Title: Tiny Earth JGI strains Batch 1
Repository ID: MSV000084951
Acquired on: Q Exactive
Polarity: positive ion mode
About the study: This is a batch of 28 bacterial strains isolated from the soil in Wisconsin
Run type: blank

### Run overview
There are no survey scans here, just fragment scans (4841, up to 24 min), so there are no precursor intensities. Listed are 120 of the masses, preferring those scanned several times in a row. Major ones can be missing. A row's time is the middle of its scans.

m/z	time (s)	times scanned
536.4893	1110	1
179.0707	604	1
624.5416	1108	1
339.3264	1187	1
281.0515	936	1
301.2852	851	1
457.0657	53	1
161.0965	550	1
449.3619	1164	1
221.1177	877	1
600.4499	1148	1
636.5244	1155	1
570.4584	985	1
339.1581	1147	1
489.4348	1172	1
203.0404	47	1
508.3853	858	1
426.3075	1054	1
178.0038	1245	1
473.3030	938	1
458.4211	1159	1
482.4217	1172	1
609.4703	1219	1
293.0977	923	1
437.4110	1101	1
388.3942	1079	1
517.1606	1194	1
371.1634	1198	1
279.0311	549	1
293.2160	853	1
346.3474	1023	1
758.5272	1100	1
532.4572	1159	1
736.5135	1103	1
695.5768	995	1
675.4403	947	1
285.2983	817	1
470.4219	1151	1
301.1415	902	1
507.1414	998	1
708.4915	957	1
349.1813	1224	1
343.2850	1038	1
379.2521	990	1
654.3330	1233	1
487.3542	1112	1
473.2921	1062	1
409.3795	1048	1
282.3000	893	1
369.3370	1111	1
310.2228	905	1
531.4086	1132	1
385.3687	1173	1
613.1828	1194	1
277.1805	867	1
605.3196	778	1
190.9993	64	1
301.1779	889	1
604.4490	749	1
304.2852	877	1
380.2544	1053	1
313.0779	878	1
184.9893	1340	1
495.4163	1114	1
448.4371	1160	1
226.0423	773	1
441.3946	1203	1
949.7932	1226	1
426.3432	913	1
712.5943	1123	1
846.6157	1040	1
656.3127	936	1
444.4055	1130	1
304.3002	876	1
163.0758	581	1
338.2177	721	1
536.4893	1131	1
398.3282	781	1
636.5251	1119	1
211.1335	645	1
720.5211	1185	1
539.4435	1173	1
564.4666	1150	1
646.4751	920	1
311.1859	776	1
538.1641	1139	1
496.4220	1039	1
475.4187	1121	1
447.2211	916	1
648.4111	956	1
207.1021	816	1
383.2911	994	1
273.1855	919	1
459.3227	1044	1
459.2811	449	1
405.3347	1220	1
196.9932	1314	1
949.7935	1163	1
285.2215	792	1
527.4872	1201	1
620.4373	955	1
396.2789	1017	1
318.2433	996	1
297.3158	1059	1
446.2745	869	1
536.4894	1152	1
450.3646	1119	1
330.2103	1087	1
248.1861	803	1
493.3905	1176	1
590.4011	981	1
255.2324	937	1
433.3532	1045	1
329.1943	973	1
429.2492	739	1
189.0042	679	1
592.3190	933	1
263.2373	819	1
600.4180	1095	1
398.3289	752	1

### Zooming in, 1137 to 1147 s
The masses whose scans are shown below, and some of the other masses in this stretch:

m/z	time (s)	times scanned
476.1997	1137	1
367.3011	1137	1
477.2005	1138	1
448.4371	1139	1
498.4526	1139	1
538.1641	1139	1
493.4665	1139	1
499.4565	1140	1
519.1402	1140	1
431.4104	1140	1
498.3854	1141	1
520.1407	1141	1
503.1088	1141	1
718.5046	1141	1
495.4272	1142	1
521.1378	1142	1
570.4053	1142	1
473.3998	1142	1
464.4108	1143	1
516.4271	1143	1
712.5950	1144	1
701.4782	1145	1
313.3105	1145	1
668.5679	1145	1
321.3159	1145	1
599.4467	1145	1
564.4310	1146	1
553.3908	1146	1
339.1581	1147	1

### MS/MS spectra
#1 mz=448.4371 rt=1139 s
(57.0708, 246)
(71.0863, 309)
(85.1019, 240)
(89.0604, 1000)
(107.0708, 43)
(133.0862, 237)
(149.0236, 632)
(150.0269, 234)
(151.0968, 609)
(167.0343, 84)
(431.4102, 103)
Ion formula C26H58NO4+; adduct and structure open. Another ion of the same compound would help confirm this. Confidence 0.92.
Peak assignments:
- m/z 57.0708 C4H9+
- m/z 71.0863 C5H11+
- m/z 85.1019 C6H13+
- m/z 107.0708 C4H11O3+
- m/z 151.0968 C6H15O4+
- m/z 431.4102 C26H55O4+ (NH3 lost)

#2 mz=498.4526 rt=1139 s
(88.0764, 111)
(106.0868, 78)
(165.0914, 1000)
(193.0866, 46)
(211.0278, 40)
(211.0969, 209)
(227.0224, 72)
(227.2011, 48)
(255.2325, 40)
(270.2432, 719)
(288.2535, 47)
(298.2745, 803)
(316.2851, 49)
Ion formula C30H60NO4+; adduct and structure open. Confidence 0.99. Likely class: Fatty Acyls.
Peak assignments:
- m/z 88.0764 C4H10NO+
- m/z 106.0868 C4H12NO2+
- m/z 165.0914 C10H13O2+
- m/z 227.2011 C14H27O2+
- m/z 255.2325 C16H31O2+
- m/z 270.2432 C16H32NO2+
- m/z 288.2535 C16H34NO3+
- m/z 298.2745 C18H36NO2+
- m/z 316.2851 C18H38NO3+

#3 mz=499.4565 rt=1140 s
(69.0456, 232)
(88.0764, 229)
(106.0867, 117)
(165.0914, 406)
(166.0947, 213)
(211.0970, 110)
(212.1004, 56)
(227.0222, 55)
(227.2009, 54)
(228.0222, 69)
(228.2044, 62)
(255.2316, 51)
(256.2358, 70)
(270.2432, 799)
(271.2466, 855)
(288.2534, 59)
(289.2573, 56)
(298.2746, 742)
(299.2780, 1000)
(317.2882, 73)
Ion formula C30H60NO4+; adduct and structure open. What was isolated is the M+1 isotope of that ion.

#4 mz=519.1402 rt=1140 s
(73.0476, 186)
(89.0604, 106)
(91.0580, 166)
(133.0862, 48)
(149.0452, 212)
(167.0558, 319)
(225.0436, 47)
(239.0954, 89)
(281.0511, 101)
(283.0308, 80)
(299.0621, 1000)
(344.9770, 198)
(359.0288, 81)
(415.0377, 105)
Fragments with one fitting formula: 149.0452 C5H9O5+, 89.0604 C4H9O2+. Formula: undetermined. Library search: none.

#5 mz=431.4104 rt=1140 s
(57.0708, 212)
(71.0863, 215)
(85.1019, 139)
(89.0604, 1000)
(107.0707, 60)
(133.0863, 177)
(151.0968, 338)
[M+H]+ of C26H54O4; a weak lead is 2-[2-(2-icosoxyethoxy)ethoxy]ethanol, CCCCCCCCCCCCCCCCCCCCOCCOCCOCCO or something close to it. Confidence 0.66. Likely class: Organooxygen compounds.
Peak assignments:
- m/z 57.0708 C4H9+
- m/z 71.0863 C5H11+
- m/z 85.1019 C6H13+
- m/z 107.0707 C4H11O3+
- m/z 151.0968 C6H15O4+

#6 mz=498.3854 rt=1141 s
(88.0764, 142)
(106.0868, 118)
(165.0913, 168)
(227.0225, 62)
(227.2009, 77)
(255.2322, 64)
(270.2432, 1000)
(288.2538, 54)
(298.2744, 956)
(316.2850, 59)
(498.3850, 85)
Fragments with one fitting formula: 106.0868 C4H12NO2+, 88.0764 C4H10NO+. Formula: undetermined. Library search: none.

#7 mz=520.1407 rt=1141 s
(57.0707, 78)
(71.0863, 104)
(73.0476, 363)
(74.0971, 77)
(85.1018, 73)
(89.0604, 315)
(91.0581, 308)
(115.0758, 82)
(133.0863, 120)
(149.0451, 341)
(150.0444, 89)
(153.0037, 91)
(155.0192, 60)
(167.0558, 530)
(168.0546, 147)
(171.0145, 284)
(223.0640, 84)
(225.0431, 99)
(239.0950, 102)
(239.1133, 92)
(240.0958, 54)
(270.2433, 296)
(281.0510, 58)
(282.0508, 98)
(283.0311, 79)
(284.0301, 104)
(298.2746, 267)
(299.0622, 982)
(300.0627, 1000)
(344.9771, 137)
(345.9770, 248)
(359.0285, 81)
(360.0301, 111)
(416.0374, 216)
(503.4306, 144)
Likely siloxane background ion. Confidence 0.95.

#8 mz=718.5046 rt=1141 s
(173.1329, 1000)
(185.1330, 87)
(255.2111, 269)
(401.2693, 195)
[M+NH4]+ of C45H64O6; a weak lead is CC(C)c1ccc2c(c1)CCC1C(C)(C(=O)OCC(CO)(CO)COC(=O)C3(C)CCCC4(C)c5ccc(C(C)C)cc5CCC34)CCCC21C or something close to it. Confidence 0.53. Likely class: Prenol lipids.
Peak assignments:
- m/z 173.1329 C13H17+
- m/z 185.1330 C14H17+
- m/z 255.2111 C19H27+
- m/z 401.2693 C25H37O4+
Chance of each structure for C45H64O6 [M+NH4]+:
- CC(C)c1ccc2c(c1)CCC1C(C)(C(=O)OCC(CO)(CO)COC(=O)C3(C)CCCC4(C)c5ccc(C(C)C)cc5CCC34)CCCC21C 29%
- CC(C)c1ccc2c(c1)CCC1CC(C)(C(=O)OCC(CO)(CO)COC(=O)C3(C)CCC4(C)c5ccc(C(C)C)cc5CCC4C3)CCC21C 10%
- CC(C)c1ccc2c(c1)CCC1C(C)C(C(=O)OCC(CO)(CO)COC(=O)C3(C)CCCC4(C)c5ccc(C(C)C)cc5CCC34)CCC21C 6%
- none of these 55%

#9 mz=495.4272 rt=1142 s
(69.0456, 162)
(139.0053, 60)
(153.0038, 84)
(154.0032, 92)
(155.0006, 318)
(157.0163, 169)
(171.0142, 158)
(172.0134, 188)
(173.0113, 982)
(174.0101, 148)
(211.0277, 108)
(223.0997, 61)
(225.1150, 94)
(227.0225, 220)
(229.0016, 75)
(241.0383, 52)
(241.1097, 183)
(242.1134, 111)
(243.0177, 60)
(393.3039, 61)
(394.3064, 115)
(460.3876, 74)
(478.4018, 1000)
Neutral losses: NH3 to 478.4018. Fragments with one fitting formula: 69.0456 C3H5N2+. Formula: undetermined. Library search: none.

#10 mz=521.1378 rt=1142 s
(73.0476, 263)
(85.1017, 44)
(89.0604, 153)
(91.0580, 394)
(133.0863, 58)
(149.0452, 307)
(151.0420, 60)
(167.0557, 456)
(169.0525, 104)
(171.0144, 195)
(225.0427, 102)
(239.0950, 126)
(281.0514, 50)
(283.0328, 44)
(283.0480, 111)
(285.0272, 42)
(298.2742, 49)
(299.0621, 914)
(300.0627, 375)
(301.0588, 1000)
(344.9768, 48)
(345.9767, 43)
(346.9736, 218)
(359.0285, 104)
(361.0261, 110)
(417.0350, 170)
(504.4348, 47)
Fragments with one fitting formula: 149.0452 C5H9O5+, 133.0863 C6H13O3+, 89.0604 C4H9O2+. Possible markers: 89.0604 (polyethylene glycol unit). Formula: undetermined. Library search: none.

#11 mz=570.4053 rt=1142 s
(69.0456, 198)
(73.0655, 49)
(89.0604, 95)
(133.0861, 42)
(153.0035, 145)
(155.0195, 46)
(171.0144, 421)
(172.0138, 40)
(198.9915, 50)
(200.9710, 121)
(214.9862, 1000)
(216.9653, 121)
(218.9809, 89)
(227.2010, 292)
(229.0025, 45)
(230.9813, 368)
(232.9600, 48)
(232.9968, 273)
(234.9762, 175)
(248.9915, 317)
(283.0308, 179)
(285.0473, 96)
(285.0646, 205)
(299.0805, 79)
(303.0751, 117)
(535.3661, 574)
Fragments with one fitting formula: 89.0604 C4H9O2+, 69.0456 C3H5N2+. Formula: undetermined. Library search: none.

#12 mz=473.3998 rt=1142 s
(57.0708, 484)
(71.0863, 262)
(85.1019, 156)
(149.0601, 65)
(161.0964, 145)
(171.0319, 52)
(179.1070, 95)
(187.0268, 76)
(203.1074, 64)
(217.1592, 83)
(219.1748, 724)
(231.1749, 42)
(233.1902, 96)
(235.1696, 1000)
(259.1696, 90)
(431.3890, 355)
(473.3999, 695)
Best ion formula, uncertain: C31H53O3+. Confidence 0.87.
Peak assignments:
- m/z 57.0708 C4H9+
- m/z 71.0863 C5H11+
- m/z 85.1019 C6H13+
- m/z 149.0601 C9H9O2+
- m/z 161.0964 C11H13O+
- m/z 179.1070 C11H15O2+
- m/z 203.1074 C13H15O2+
- m/z 217.1592 C15H21O+
- m/z 219.1748 C15H23O+
- m/z 231.1749 C16H23O+
- m/z 233.1902 C16H25O+
- m/z 235.1696 C15H23O2+
- m/z 259.1696 C17H23O2+
- m/z 431.3890 C29H51O2+ (C2H2O lost)
- m/z 473.3999 C31H53O3+ precursor

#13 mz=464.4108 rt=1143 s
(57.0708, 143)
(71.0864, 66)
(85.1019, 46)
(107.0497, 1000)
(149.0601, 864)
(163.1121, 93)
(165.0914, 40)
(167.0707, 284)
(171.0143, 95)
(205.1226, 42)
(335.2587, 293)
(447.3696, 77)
[M+NH4]+ of C29H50O3; a weak lead is dodecyl 3-(3,5-ditert-butyl-4-hydroxyphenyl)propanoate, CCCCCCCCCCCCOC(=O)CCc1cc(C(C)(C)C)c(O)c(C(C)(C)C)c1 or something close to it. Confidence 0.62. Likely class: Fatty Acyls.
Peak assignments:
- m/z 57.0708 C4H9+
- m/z 71.0864 C5H11+
- m/z 85.1019 C6H13+
- m/z 107.0497 C7H7O+
- m/z 149.0601 C9H9O2+
- m/z 163.1121 C11H15O+
- m/z 165.0914 C10H13O2+
- m/z 167.0707 C9H11O3+
- m/z 205.1226 C13H17O2+
- m/z 335.2587 C21H35O3+

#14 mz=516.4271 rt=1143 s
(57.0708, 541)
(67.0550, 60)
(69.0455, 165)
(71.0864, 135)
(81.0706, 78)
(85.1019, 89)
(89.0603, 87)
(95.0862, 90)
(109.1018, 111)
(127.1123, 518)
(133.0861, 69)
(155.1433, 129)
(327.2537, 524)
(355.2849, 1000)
Ion C29H58NO6+, likely [M+NH4]+ of C29H54O6; structure open. Confidence 0.97. Likely class: Glycerolipids.
Peak assignments:
- m/z 57.0708 C4H9+
- m/z 67.0550 C5H7+
- m/z 71.0864 C5H11+
- m/z 81.0706 C6H9+
- m/z 85.1019 C6H13+
- m/z 95.0862 C7H11+
- m/z 109.1018 C8H13+
- m/z 127.1123 C8H15O+
- m/z 155.1433 C10H19O+
- m/z 327.2537 C19H35O4+
- m/z 355.2849 C21H39O4+

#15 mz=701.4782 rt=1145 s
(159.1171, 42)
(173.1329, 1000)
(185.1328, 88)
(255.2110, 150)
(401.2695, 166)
Ion C45H65O6+, likely [M+H]+ of C45H64O6; structure open. Confidence 0.84. Likely class: Prenol lipids.
Peak assignments:
- m/z 159.1171 C12H15+
- m/z 173.1329 C13H17+
- m/z 185.1328 C14H17+
- m/z 255.2110 C19H27+
- m/z 401.2695 C25H37O4+
Chance of each structure for C45H64O6 [M+H]+:
- CC(C)c1ccc2c(c1)CCC1C(C)(C(=O)OCC(CO)(CO)COC(=O)C3(C)CCCC4(C)c5ccc(C(C)C)cc5CCC34)CCCC21C 49%
- CC(C)c1ccc2c(c1)CCC1CC(C)(C(=O)OCC(CO)(CO)COC(=O)C3(C)CCC4(C)c5ccc(C(C)C)cc5CCC4C3)CCC21C 8%
- CC(C)c1ccc2c(c1)CCC1C(C)C(C(=O)OCC(CO)(CO)COC(=O)C3(C)CCCC4(C)c5ccc(C(C)C)cc5CCC34)CCC21C 4%
- none of these 39%

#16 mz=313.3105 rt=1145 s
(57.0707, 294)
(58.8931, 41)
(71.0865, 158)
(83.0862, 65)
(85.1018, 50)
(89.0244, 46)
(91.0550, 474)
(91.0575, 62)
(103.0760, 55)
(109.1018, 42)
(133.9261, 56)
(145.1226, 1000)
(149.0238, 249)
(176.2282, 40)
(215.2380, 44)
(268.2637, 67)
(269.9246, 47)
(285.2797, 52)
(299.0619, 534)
Ion C20H41O2+, likely [M+H]+ of C20H40O2; structure open. Confidence 0.84.
Peak assignments:
- m/z 57.0707 C4H9+
- m/z 71.0865 C5H11+
- m/z 83.0862 C6H11+
- m/z 85.1018 C6H13+
- m/z 103.0760 C5H11O2+
- m/z 109.1018 C8H13+
- m/z 145.1226 C8H17O2+
- m/z 215.2380 C14H31O+ (C6H10O lost)
- m/z 285.2797 C18H37O2+ (C2H4 lost)
Chance of each structure for C20H40O2 [M+H]+:
- dodecyl octanoate, CCCCCCCCCCCCOC(=O)CCCCCCC 34%
- eicosanoate, CCCCCCCCCCCCCCCCCCCC(=O)O 4%
- ethyl stearate, CCCCCCCCCCCCCCCCCC(=O)OCC 4%
- dodecyl 6-methylheptanoate, CCCCCCCCCCCCOC(=O)CCCCC(C)C 3%
- none of these 55%

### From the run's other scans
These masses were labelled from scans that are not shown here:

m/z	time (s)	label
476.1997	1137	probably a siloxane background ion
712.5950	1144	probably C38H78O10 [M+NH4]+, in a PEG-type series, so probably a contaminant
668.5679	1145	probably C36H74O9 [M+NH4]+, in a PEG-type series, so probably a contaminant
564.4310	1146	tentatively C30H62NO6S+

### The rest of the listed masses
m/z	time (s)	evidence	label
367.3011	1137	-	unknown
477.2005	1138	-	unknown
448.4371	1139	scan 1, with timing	probably [M+NH4]+ of the molecule that gives 431.4104 (tentatively 2-[2-(2-icosoxyethoxy)ethoxy]ethanol or an isomer), usually a lab contaminant
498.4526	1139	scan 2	C30H60NO4+
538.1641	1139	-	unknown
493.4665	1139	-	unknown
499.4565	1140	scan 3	perhaps an isotope peak of C30H60NO4+
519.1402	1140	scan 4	unknown
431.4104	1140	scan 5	tentatively 2-[2-(2-icosoxyethoxy)ethoxy]ethanol or an isomer, C26H54O4 [M+H]+, usually a lab contaminant
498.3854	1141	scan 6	unknown
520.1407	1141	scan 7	probably a siloxane background ion
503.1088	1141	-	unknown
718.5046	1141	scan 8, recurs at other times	tentatively CC(C)c1ccc2c(c1)CCC1C(C)(C(=O)OCC(CO)(CO)COC(=O)C3(C)CCCC4(C)c5ccc(C(C)C)cc5CCC34)CCCC21C or an isomer, C45H64O6 [M+NH4]+ (perhaps background, or a peak's tail)
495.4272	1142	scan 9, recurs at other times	unknown (perhaps background, or a peak's tail)
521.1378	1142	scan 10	unknown
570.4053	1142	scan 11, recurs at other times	unknown (perhaps background, or a peak's tail)
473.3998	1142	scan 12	tentatively C31H53O3+
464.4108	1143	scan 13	tentatively dodecyl 3-(3,5-ditert-butyl-4-hydroxyphenyl)propanoate or an isomer, C29H50O3 [M+NH4]+
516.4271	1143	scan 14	probably C29H54O6 [M+NH4]+
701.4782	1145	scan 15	probably C45H64O6 [M+H]+
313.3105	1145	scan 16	probably C20H40O2 [M+H]+
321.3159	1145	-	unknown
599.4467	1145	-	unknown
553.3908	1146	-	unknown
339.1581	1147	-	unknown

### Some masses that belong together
- At 1140 s, 2 masses probably come from one molecule, tentatively 2-[2-(2-icosoxyethoxy)ethoxy]ethanol or an isomer (C26H54O4), usually a lab contaminant: 431.4104 [M+H]+ and 448.4371 [M+NH4]+.